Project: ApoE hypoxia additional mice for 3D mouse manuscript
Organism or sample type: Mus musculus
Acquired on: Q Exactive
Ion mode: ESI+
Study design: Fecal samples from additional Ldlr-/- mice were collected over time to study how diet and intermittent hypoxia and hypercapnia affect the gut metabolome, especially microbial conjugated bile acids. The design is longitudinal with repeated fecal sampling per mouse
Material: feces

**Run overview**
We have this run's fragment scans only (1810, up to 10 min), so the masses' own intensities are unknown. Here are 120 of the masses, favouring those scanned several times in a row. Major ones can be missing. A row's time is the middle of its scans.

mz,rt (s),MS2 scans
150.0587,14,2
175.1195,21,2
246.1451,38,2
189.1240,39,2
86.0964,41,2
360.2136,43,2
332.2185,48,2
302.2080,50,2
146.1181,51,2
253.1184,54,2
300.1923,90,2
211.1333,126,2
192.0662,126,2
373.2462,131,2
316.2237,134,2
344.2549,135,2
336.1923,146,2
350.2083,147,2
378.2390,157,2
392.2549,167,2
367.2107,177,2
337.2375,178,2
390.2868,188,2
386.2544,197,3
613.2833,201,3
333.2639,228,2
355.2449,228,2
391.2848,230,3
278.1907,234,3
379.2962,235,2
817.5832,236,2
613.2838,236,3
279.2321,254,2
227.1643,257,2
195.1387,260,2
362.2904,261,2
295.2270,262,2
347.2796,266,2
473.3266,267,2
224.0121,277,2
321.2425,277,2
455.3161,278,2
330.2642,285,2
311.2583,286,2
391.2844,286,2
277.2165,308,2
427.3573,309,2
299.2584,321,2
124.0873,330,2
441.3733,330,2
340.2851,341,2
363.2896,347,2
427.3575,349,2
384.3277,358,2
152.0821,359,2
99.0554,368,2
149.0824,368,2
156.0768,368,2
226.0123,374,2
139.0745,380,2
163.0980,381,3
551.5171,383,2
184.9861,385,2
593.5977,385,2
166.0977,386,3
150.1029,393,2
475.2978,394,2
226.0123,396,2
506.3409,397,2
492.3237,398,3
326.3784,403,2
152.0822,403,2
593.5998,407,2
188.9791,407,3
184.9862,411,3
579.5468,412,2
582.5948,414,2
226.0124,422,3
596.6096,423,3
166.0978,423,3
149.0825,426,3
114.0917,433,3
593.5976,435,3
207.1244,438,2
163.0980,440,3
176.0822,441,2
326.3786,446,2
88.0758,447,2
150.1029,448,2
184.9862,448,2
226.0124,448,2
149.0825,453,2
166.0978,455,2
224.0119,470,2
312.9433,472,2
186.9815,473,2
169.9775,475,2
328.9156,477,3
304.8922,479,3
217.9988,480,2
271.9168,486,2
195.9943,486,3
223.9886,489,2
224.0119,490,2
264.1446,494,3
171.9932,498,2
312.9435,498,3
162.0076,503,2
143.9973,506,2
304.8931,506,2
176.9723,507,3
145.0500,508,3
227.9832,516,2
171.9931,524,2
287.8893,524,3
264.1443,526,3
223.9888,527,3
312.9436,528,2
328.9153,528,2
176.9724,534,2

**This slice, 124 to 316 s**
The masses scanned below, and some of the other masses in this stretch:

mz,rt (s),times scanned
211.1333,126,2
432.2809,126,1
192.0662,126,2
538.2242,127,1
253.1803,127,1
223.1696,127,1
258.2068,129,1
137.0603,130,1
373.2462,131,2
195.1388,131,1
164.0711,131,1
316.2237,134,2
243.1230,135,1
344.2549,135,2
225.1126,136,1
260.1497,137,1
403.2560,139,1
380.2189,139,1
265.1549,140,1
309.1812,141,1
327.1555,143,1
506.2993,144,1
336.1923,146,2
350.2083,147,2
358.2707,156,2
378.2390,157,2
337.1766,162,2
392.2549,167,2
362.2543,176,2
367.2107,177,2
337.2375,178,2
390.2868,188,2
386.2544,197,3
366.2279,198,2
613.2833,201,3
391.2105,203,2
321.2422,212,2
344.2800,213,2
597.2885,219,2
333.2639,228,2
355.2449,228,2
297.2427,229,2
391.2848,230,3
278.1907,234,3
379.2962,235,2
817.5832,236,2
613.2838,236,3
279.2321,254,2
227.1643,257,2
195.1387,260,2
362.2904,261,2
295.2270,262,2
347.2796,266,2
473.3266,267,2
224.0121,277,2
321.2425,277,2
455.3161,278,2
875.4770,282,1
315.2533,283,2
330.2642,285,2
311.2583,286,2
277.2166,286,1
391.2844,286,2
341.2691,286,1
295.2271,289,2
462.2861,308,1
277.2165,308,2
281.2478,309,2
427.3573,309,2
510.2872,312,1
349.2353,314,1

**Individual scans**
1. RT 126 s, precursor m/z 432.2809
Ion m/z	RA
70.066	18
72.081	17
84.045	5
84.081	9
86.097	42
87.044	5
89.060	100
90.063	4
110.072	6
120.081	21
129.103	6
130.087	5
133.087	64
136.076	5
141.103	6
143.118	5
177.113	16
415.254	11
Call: Ion formula C18H42NO10+; adduct and structure open. Class: Organooxygen compounds.
Peak assignments: m/z 87.044 C4H7O2+ | m/z 89.060 C4H9O2+ | m/z 133.087 C6H13O3+ | m/z 177.113 C8H17O4+ | m/z 415.254 C18H39O10+ (loss of NH3)

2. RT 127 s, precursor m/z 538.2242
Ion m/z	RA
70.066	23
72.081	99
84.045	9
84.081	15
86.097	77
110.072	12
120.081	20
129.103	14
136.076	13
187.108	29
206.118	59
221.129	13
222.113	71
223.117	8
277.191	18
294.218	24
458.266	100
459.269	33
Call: Ion C25H36N3O8S+, likely [M+H]+ of C25H35N3O8S; structure open.
Peak assignments: m/z 70.066 C4H8N+ | m/z 72.081 C4H10N+ | m/z 84.045 C4H6NO+ | m/z 84.081 C5H10N+ | m/z 86.097 C5H12N+ | m/z 110.072 C5H8N3+ | m/z 120.081 C8H10N+ | m/z 129.103 C6H13N2O+ | m/z 136.076 C8H10NO+ | m/z 187.108 C8H15N2O3+ | m/z 206.118 C12H16NO2+ | m/z 221.129 C12H17N2O2+ | m/z 222.113 C12H16NO3+ | m/z 277.191 C16H25N2O2+ | m/z 294.218 C16H28N3O2+ | m/z 458.266 C25H36N3O5+ (loss of SO3)

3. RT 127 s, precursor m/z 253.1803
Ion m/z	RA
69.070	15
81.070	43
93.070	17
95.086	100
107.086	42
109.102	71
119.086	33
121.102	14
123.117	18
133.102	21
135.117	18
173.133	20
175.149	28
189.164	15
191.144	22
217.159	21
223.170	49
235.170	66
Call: Ion C15H25O3+, likely [M+H]+ of C15H24O3; structure open.
Peak assignments: m/z 69.070 C5H9+ | m/z 81.070 C6H9+ | m/z 93.070 C7H9+ | m/z 95.086 C7H11+ | m/z 107.086 C8H11+ | m/z 109.102 C8H13+ | m/z 119.086 C9H11+ | m/z 121.102 C9H13+ | m/z 123.117 C9H15+ | m/z 133.102 C10H13+ | m/z 135.117 C10H15+ | m/z 173.133 C13H17+ | m/z 175.149 C13H19+ (loss of C2H6O3) | m/z 189.164 C14H21+ (loss of CH2O2 + H2O) | m/z 191.144 C13H19O+ (loss of C2H6O2) | m/z 217.159 C15H21O+ (loss of 2 H2O) | m/z 223.170 C14H23O2+ (loss of CH2O) | m/z 235.170 C15H23O2+ (loss of H2O)

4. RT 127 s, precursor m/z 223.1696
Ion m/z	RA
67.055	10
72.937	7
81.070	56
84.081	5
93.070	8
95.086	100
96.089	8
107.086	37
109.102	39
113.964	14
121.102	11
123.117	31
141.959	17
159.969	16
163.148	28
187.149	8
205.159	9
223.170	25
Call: Ion formula C14H23O2+; adduct and structure open.
Peak assignments: m/z 67.055 C5H7+ | m/z 81.070 C6H9+ | m/z 93.070 C7H9+ | m/z 95.086 C7H11+ | m/z 107.086 C8H11+ | m/z 109.102 C8H13+ | m/z 121.102 C9H13+ | m/z 123.117 C9H15+ | m/z 163.148 C12H19+ (loss of C2H4O2) | m/z 187.149 C14H19+ (loss of 2 H2O) | m/z 205.159 C14H21O+ (loss of H2O) | m/z 223.170 C14H23O2+ precursor

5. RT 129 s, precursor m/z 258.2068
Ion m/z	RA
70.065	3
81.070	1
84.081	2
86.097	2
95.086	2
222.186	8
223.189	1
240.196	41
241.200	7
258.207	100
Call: Ion C14H28NO3+, likely [M+H]+ of C14H27NO3; structure open.
Candidates for C14H27NO3 [M+H]+, with the chance of each: CC1NC(CCCCCCCC(=O)O)CCC1O: 0.21 | other: 0.79
Peak assignments: m/z 70.065 C4H8N+ | m/z 86.097 C5H12N+ | m/z 95.086 C7H11+ | m/z 222.186 C14H24NO+ (loss of 2 H2O) | m/z 240.196 C14H26NO2+ (loss of H2O) | m/z 258.207 C14H28NO3+ precursor

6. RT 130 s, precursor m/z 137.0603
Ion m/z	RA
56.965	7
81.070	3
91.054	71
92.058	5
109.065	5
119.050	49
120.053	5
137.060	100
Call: Ion C8H9O2+, likely [M+H]+ of C8H8O2; structure open.
Candidates for C8H8O2 [M+H]+, with the chance of each: Phenylacetic acid, O=C(O)Cc1ccccc1: 0.11 | 2'-Hydroxyacetophenone, CC(=O)c1ccccc1O: 0.09 | 3,4-Dihydroxystyrene, C=Cc1ccc(O)c(O)c1: 0.03 | other: 0.77
Peak assignments: m/z 81.070 C6H9+ (loss of C2O2) | m/z 91.054 C7H7+ (loss of CH2O2) | m/z 109.065 C7H9O+ (loss of CO) | m/z 119.050 C8H7O+ (loss of H2O) | m/z 137.060 C8H9O2+ precursor

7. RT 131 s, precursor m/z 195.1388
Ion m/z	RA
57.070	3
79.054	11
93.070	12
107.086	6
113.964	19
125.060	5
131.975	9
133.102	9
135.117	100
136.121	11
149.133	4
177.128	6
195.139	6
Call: Ion formula C12H19O2+; adduct and structure open.
Peak assignments: m/z 79.054 C6H7+ | m/z 93.070 C7H9+ | m/z 107.086 C8H11+ (loss of C4H8O2) | m/z 125.060 C7H9O2+ (loss of C5H10) | m/z 133.102 C10H13+ (loss of C2H6O2) | m/z 135.117 C10H15+ (loss of C2H4O2) | m/z 177.128 C12H17O+ (loss of H2O) | m/z 195.139 C12H19O2+ precursor

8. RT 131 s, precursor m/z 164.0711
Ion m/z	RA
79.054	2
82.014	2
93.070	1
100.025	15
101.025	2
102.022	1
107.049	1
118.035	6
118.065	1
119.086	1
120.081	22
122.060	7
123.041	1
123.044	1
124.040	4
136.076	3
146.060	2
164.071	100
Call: Ion formula C9H10NO2+; adduct and structure open.
Candidates, with the chance of each: Tyrosine, NC(Cc1ccc(O)cc1)C(=O)O as [M+H-H2O]+: 0.07 | 7-Hydroxy-3,4-dihydrocarbostyril, O=C1CCc2ccc(O)cc2N1 as [M+H]+: 0.04 | other: 0.89
Peak assignments: m/z 79.054 C6H7+ (loss of C3H3NO2) | m/z 93.070 C7H9+ (loss of C2HNO2) | m/z 107.049 C7H7O+ (loss of C2H3NO) | m/z 118.065 C8H8N+ (loss of CH2O2) | m/z 120.081 C8H10N+ (loss of CO2) | m/z 122.060 C7H8NO+ (loss of C2H2O) | m/z 123.044 C7H7O2+ (loss of C2H3N) | m/z 124.040 C6H6NO2+ (loss of C3H4) | m/z 136.076 C8H10NO+ (loss of CO) | m/z 146.060 C9H8NO+ (loss of H2O) | m/z 164.071 C9H10NO2+ precursor

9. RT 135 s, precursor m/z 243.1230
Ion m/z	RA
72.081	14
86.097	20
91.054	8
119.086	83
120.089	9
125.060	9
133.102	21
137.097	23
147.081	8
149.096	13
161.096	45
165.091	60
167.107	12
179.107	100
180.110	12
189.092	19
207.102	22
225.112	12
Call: Level 4: C12H19O5+.
Peak assignments: m/z 91.054 C7H7+ | m/z 119.086 C9H11+ | m/z 125.060 C7H9O2+ | m/z 133.102 C10H13+ | m/z 137.097 C9H13O+ | m/z 147.081 C10H11O+ | m/z 149.096 C10H13O+ (loss of C2H6O4) | m/z 161.096 C11H13O+ | m/z 165.091 C10H13O2+ (loss of C2H6O3) | m/z 167.107 C10H15O2+ (loss of C2H4O3) | m/z 179.107 C11H15O2+ (loss of CH2O2 + H2O) | m/z 189.092 C12H13O2+ (loss of 3 H2O) | m/z 207.102 C12H15O3+ (loss of 2 H2O) | m/z 225.112 C12H17O4+ (loss of H2O)

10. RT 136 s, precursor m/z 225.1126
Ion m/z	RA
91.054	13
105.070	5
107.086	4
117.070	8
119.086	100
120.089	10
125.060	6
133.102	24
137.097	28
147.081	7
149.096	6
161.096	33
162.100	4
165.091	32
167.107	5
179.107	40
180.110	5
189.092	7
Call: Ion formula C12H17O4+; adduct and structure open.
Peak assignments: m/z 91.054 C7H7+ | m/z 105.070 C8H9+ | m/z 107.086 C8H11+ | m/z 117.070 C9H9+ | m/z 119.086 C9H11+ | m/z 125.060 C7H9O2+ | m/z 133.102 C10H13+ (loss of C2H4O4) | m/z 137.097 C9H13O+ (loss of C3H4O3) | m/z 147.081 C10H11O+ (loss of C2H6O3) | m/z 149.096 C10H13O+ (loss of C2H4O3) | m/z 161.096 C11H13O+ (loss of CH2O2 + H2O) | m/z 165.091 C10H13O2+ (loss of C2H4O2) | m/z 167.107 C10H15O2+ (loss of C2H2O2) | m/z 179.107 C11H15O2+ (loss of CH2O2) | m/z 189.092 C12H13O2+ (loss of 2 H2O)

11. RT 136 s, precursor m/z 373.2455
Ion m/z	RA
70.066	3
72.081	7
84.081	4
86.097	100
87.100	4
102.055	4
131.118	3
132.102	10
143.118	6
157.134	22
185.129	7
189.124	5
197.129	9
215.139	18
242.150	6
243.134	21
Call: Ion C17H33N4O5+, likely [M+H]+ of C17H32N4O5; structure open. Class: Polypeptides.
Peak assignments: m/z 72.081 C4H10N+ | m/z 86.097 C5H12N+ | m/z 132.102 C6H14NO2+ | m/z 143.118 C7H15N2O+ | m/z 157.134 C8H17N2O+ | m/z 185.129 C9H17N2O2+ | m/z 189.124 C8H17N2O3+ | m/z 197.129 C10H17N2O2+ | m/z 215.139 C10H19N2O3+ | m/z 242.150 C11H20N3O3+ | m/z 243.134 C11H19N2O4+

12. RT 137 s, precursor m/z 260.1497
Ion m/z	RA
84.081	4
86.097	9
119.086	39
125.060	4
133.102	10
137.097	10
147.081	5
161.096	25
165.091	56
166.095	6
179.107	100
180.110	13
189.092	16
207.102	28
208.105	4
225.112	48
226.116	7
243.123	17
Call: Ion formula C12H22NO5+; adduct and structure open.
Peak assignments: m/z 119.086 C9H11+ | m/z 133.102 C10H13+ | m/z 137.097 C9H13O+ | m/z 147.081 C10H11O+ | m/z 161.096 C11H13O+ | m/z 165.091 C10H13O2+ | m/z 179.107 C11H15O2+ | m/z 189.092 C12H13O2+ | m/z 207.102 C12H15O3+ (loss of 2 H2O + NH3) | m/z 225.112 C12H17O4+ (loss of H2O + NH3) | m/z 243.123 C12H19O5+ (loss of NH3)

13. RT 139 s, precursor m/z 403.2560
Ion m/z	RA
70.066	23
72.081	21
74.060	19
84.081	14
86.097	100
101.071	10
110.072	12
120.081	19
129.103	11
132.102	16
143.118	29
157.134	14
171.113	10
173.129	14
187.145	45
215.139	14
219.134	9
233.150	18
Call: Ion C18H35N4O6+, likely [M+H]+ of C18H34N4O6; structure open.
Peak assignments: m/z 70.066 C4H8N+ | m/z 72.081 C4H10N+ | m/z 74.060 C3H8NO+ | m/z 84.081 C5H10N+ | m/z 86.097 C5H12N+ | m/z 101.071 C4H9N2O+ | m/z 110.072 C5H8N3+ | m/z 120.081 C8H10N+ | m/z 129.103 C6H13N2O+ | m/z 132.102 C6H14NO2+ | m/z 143.118 C7H15N2O+ | m/z 157.134 C8H17N2O+ | m/z 171.113 C8H15N2O2+ | m/z 173.129 C8H17N2O2+ | m/z 187.145 C9H19N2O2+ | m/z 215.139 C10H19N2O3+ | m/z 219.134 C9H19N2O4+ | m/z 233.150 C10H21N2O4+

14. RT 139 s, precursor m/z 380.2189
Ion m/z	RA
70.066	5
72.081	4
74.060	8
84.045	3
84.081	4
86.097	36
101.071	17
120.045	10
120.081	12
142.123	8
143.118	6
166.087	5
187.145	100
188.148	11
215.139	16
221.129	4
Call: Ion C19H30N3O5+, likely [M+H]+ of C19H29N3O5; structure open. Class: Polypeptides.
Candidates for C19H29N3O5 [M+H]+, with the chance of each: Thr-Ile-Phe, CCC(C)C(NC(=O)C(N)C(C)O)C(=O)NC(Cc1ccccc1)C(=O)O: 0.44 | Thr-Leu-Phe, CC(C)CC(NC(=O)C(N)C(C)O)C(=O)NC(Cc1ccccc1)C(=O)O: 0.07 | other: 0.49
Peak assignments: m/z 70.066 C4H8N+ | m/z 72.081 C4H10N+ | m/z 74.060 C3H8NO+ | m/z 84.081 C5H10N+ | m/z 86.097 C5H12N+ | m/z 101.071 C4H9N2O+ | m/z 120.045 C7H6NO+ | m/z 120.081 C8H10N+ | m/z 142.123 C8H16NO+ | m/z 143.118 C7H15N2O+ | m/z 166.087 C9H12NO2+ | m/z 187.145 C9H19N2O2+ | m/z 215.139 C10H19N2O3+ | m/z 221.129 C12H17N2O2+

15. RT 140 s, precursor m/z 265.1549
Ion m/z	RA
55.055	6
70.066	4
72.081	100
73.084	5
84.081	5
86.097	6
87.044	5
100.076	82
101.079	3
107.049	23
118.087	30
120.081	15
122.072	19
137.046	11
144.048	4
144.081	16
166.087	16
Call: Ion C14H21N2O3+, likely [M+H]+ of C14H20N2O3; structure open. Class: Carboxylic acids and derivatives.
Candidates for C14H20N2O3 [M+H]+, with the chance of each: Valylphenylalanine, CC(C)C(N)C(=O)NC(Cc1ccccc1)C(=O)O: 0.38 | other: 0.62
Peak assignments: m/z 55.055 C4H7+ | m/z 72.081 C4H10N+ | m/z 84.081 C5H10N+ | m/z 86.097 C5H12N+ | m/z 87.044 C4H7O2+ | m/z 100.076 C5H10NO+ | m/z 107.049 C7H7O+ | m/z 118.087 C5H12NO2+ | m/z 120.081 C8H10N+ | m/z 144.081 C10H10N+ | m/z 166.087 C9H12NO2+ (loss of C5H9NO)

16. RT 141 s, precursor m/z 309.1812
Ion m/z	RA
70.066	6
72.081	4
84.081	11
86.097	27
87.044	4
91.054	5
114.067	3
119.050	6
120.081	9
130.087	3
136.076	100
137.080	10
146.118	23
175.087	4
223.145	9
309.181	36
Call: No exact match. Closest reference: H-Tyr-Leu-OH, CC(C)CC(NC(=O)C(N)Cc1ccc(O)cc1)C(=O)O ([M+H]+ 295.1652), shifted by +14.0157 (+CH2). Ion C16H25N2O4+, neutral C16H24N2O4. The scaffold is a hypothesis.
Peak assignments: m/z 70.066 C4H8N+ | m/z 72.081 C4H10N+ | m/z 84.081 C5H10N+ | m/z 86.097 C5H12N+ | m/z 91.054 C7H7+ | m/z 119.050 C8H7O+ | m/z 120.081 C8H10N+ | m/z 130.087 C6H12NO2+ | m/z 136.076 C8H10NO+ | m/z 146.118 C7H16NO2+ | m/z 309.181 C16H25N2O4+ precursor

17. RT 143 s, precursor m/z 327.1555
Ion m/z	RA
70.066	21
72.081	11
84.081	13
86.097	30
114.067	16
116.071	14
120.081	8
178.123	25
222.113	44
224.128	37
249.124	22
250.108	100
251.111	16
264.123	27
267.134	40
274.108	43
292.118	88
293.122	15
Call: Best ion formula, uncertain: C15H23N2O6+.
Peak assignments: m/z 70.066 C4H8N+ | m/z 72.081 C4H10N+ | m/z 84.081 C5H10N+ | m/z 86.097 C5H12N+ | m/z 116.071 C5H10NO2+ | m/z 120.081 C8H10N+ | m/z 178.123 C11H16NO+ | m/z 222.113 C12H16NO3+ | m/z 224.128 C12H18NO3+ | m/z 249.124 C13H17N2O3+ (loss of C2H6O3) | m/z 250.108 C13H16NO4+ (loss of C2H7NO2) | m/z 264.123 C14H18NO4+ (loss of CH5NO2) | m/z 267.134 C13H19N2O4+ (loss of C2H4O2) | m/z 274.108 C15H16NO4+ (loss of 2 H2O + NH3) | m/z 292.118 C15H18NO5+ (loss of H2O + NH3)

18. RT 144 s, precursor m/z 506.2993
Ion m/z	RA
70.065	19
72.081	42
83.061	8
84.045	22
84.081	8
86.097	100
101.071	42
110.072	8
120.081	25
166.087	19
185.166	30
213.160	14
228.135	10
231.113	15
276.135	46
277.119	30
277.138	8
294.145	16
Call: Ion C25H40N5O6+, likely [M+H]+ of C25H39N5O6; structure open. Class: Polypeptides.
Candidates for C25H39N5O6 [M+H]+, with the chance of each: CCC(C)C(N)C(=O)NC(C(=O)NC(CCC(N)=O)C(=O)NC(Cc1ccccc1)C(=O)O)C(C)C (in silico): 0.20 | other: 0.80
Peak assignments: m/z 70.065 C4H8N+ | m/z 72.081 C4H10N+ | m/z 83.061 C4H7N2+ | m/z 84.045 C4H6NO+ | m/z 84.081 C5H10N+ | m/z 86.097 C5H12N+ | m/z 101.071 C4H9N2O+ | m/z 110.072 C5H8N3+ | m/z 120.081 C8H10N+ | m/z 166.087 C9H12NO2+ | m/z 185.166 C10H21N2O+ | m/z 213.160 C11H21N2O2+ | m/z 228.135 C10H18N3O3+ | m/z 231.113 C13H15N2O2+ | m/z 276.135 C14H18N3O3+ | m/z 277.119 C14H17N2O4+ | m/z 294.145 C14H20N3O4+

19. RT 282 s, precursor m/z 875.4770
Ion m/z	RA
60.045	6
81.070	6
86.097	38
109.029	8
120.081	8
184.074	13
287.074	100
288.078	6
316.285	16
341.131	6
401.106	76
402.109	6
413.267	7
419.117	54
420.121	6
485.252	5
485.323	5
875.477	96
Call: By mass alone: 120.081 C8H10N+, 109.029 C6H5O2+, 86.097 C5H12N+, 81.070 C6H9+, 60.045 C2H6NO+.

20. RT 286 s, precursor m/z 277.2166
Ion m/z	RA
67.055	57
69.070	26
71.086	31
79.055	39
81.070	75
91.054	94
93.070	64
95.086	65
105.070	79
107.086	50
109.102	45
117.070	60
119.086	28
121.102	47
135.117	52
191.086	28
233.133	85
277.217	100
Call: By mass alone: 135.117 C10H15+, 121.102 C9H13+, 119.086 C9H11+, 117.070 C9H9+, 109.102 C8H13+, 107.086 C8H11+, 105.070 C8H9+, 95.086 C7H11+, 93.070 C7H9+, 91.054 C7H7+, 81.070 C6H9+, 79.055 C6H7+, 71.086 C5H11+, 69.070 C5H9+, 67.055 C5H7+.

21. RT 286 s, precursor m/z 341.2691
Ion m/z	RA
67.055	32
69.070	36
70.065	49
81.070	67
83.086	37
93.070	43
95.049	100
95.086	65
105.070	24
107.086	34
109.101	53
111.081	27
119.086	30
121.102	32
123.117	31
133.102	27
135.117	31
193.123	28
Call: By mass alone: 135.117 C10H15+, 133.102 C10H13+, 123.117 C9H15+, 121.102 C9H13+, 119.086 C9H11+, 111.081 C7H11O+, 109.101 C8H13+, 107.086 C8H11+, 105.070 C8H9+, 95.086 C7H11+, 95.049 C6H7O+, 93.070 C7H9+, 83.086 C6H11+, 81.070 C6H9+, 70.065 C4H8N+, 69.070 C5H9+, 67.055 C5H7+.

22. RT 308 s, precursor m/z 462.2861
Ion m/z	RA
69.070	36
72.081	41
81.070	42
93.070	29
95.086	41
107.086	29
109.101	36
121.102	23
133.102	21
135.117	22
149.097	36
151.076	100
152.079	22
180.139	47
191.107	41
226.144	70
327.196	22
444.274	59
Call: Best ion formula, uncertain: C26H40NO6+. This spectrum alone may not be enough to confirm it.
Peak assignments: m/z 69.070 C5H9+ | m/z 72.081 C4H10N+ | m/z 81.070 C6H9+ | m/z 93.070 C7H9+ | m/z 95.086 C7H11+ | m/z 107.086 C8H11+ | m/z 109.101 C8H13+ | m/z 121.102 C9H13+ | m/z 133.102 C10H13+ | m/z 135.117 C10H15+ | m/z 149.097 C10H13O+ | m/z 151.076 C9H11O2+ | m/z 180.139 C11H18NO+ | m/z 191.107 C12H15O2+ | m/z 226.144 C12H20NO3+ | m/z 327.196 C21H27O3+ | m/z 444.274 C26H38NO5+ (loss of H2O)

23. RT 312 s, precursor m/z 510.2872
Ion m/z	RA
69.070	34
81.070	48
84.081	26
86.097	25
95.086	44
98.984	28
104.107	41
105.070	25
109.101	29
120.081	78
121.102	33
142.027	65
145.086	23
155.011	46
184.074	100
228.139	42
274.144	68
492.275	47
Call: Tentative formulas, best first: C30H40NO6+, score 0.61; C21H45NNaO11+, score 0.11. Assuming C30H40NO6+: assigned product ions: 492.275 C30H38NO5+, 274.144 C16H20NO3+, 228.139 C15H18NO+, 145.086 C7H13O3+, 121.102 C9H13+, 120.081 C8H10N+, 109.101 C8H13+, 105.070 C8H9+, 104.107 C5H14NO+, 95.086 C7H11+, 86.097 C5H12N+, 84.081 C5H10N+, 81.070 C6H9+, 69.070 C5H9+.

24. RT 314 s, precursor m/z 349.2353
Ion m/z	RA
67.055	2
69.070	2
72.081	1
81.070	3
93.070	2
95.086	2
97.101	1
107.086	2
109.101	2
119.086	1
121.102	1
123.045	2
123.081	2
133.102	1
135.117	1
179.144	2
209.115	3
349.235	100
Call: By mass alone: 135.117 C10H15+, 133.102 C10H13+, 123.081 C8H11O+, 123.045 C7H7O2+, 121.102 C9H13+, 119.086 C9H11+, 109.101 C8H13+, 107.086 C8H11+, 97.101 C7H13+, 95.086 C7H11+, 93.070 C7H9+, 81.070 C6H9+, 72.081 C4H10N+, 69.070 C5H9+, 67.055 C5H7+.

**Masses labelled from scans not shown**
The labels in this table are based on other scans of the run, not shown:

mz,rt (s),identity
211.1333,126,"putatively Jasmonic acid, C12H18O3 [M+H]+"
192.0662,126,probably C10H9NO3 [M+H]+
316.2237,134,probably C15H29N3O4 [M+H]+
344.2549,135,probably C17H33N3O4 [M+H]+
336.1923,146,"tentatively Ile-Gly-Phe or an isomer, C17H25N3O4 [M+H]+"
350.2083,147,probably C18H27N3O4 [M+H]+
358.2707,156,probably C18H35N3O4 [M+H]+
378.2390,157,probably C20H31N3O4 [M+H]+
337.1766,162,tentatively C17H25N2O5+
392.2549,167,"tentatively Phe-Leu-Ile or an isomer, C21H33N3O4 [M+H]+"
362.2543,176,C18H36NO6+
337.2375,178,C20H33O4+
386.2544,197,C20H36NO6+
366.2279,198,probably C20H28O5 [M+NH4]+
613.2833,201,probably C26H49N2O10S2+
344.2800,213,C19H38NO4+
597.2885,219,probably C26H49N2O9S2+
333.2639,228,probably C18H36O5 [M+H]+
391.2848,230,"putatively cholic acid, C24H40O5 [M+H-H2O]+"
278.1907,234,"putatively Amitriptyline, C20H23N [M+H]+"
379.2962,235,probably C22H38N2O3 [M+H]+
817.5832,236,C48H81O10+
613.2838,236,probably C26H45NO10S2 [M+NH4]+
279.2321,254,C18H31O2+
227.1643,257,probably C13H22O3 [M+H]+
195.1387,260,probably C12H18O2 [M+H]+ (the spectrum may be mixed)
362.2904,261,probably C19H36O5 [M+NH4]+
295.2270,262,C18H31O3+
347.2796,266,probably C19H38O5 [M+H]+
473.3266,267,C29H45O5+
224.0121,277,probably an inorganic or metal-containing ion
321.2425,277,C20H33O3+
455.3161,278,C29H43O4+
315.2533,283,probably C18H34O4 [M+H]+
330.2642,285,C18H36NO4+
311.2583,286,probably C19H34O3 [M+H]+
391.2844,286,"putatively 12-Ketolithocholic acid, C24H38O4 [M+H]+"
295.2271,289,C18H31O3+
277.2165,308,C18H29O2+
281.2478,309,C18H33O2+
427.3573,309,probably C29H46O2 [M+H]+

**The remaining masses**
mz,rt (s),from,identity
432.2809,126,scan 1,C18H42NO10+
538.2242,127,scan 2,probably C25H35N3O8S [M+H]+
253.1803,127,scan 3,probably C15H24O3 [M+H]+
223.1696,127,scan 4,C14H23O2+
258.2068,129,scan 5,probably C14H27NO3 [M+H]+
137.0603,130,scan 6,probably C8H8O2 [M+H]+
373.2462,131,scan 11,probably C17H32N4O5 [M+H]+
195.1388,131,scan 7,C12H19O2+
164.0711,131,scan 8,C9H10NO2+
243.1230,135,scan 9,C12H19O5+
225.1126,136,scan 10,C12H17O4+
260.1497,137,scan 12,C12H22NO5+
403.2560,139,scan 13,probably C18H34N4O6 [M+H]+
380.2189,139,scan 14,probably C19H29N3O5 [M+H]+
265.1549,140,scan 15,probably C14H20N2O3 [M+H]+
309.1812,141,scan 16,probably C16H24N2O4 [M+H]+
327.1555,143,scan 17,tentatively C15H23N2O6+
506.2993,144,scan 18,probably C25H39N5O6 [M+H]+
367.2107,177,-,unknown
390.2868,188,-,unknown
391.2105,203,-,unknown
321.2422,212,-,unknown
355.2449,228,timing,probably [M+Na]+ of the molecule that gives 333.2639 (C18H36O5)
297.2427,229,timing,probably [M+H-2H2O]+ of the molecule that gives 333.2639 (C18H36O5)
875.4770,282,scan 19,unknown
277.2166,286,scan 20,unknown
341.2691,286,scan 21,unknown
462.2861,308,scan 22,tentatively C26H40NO6+
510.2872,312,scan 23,unknown
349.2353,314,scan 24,unknown

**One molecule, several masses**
- At 228 s, 3 masses probably come from one molecule, C18H36O5: 333.2639 [M+H]+, 355.2449 [M+Na]+ and 297.2427 [M+H-2H2O]+.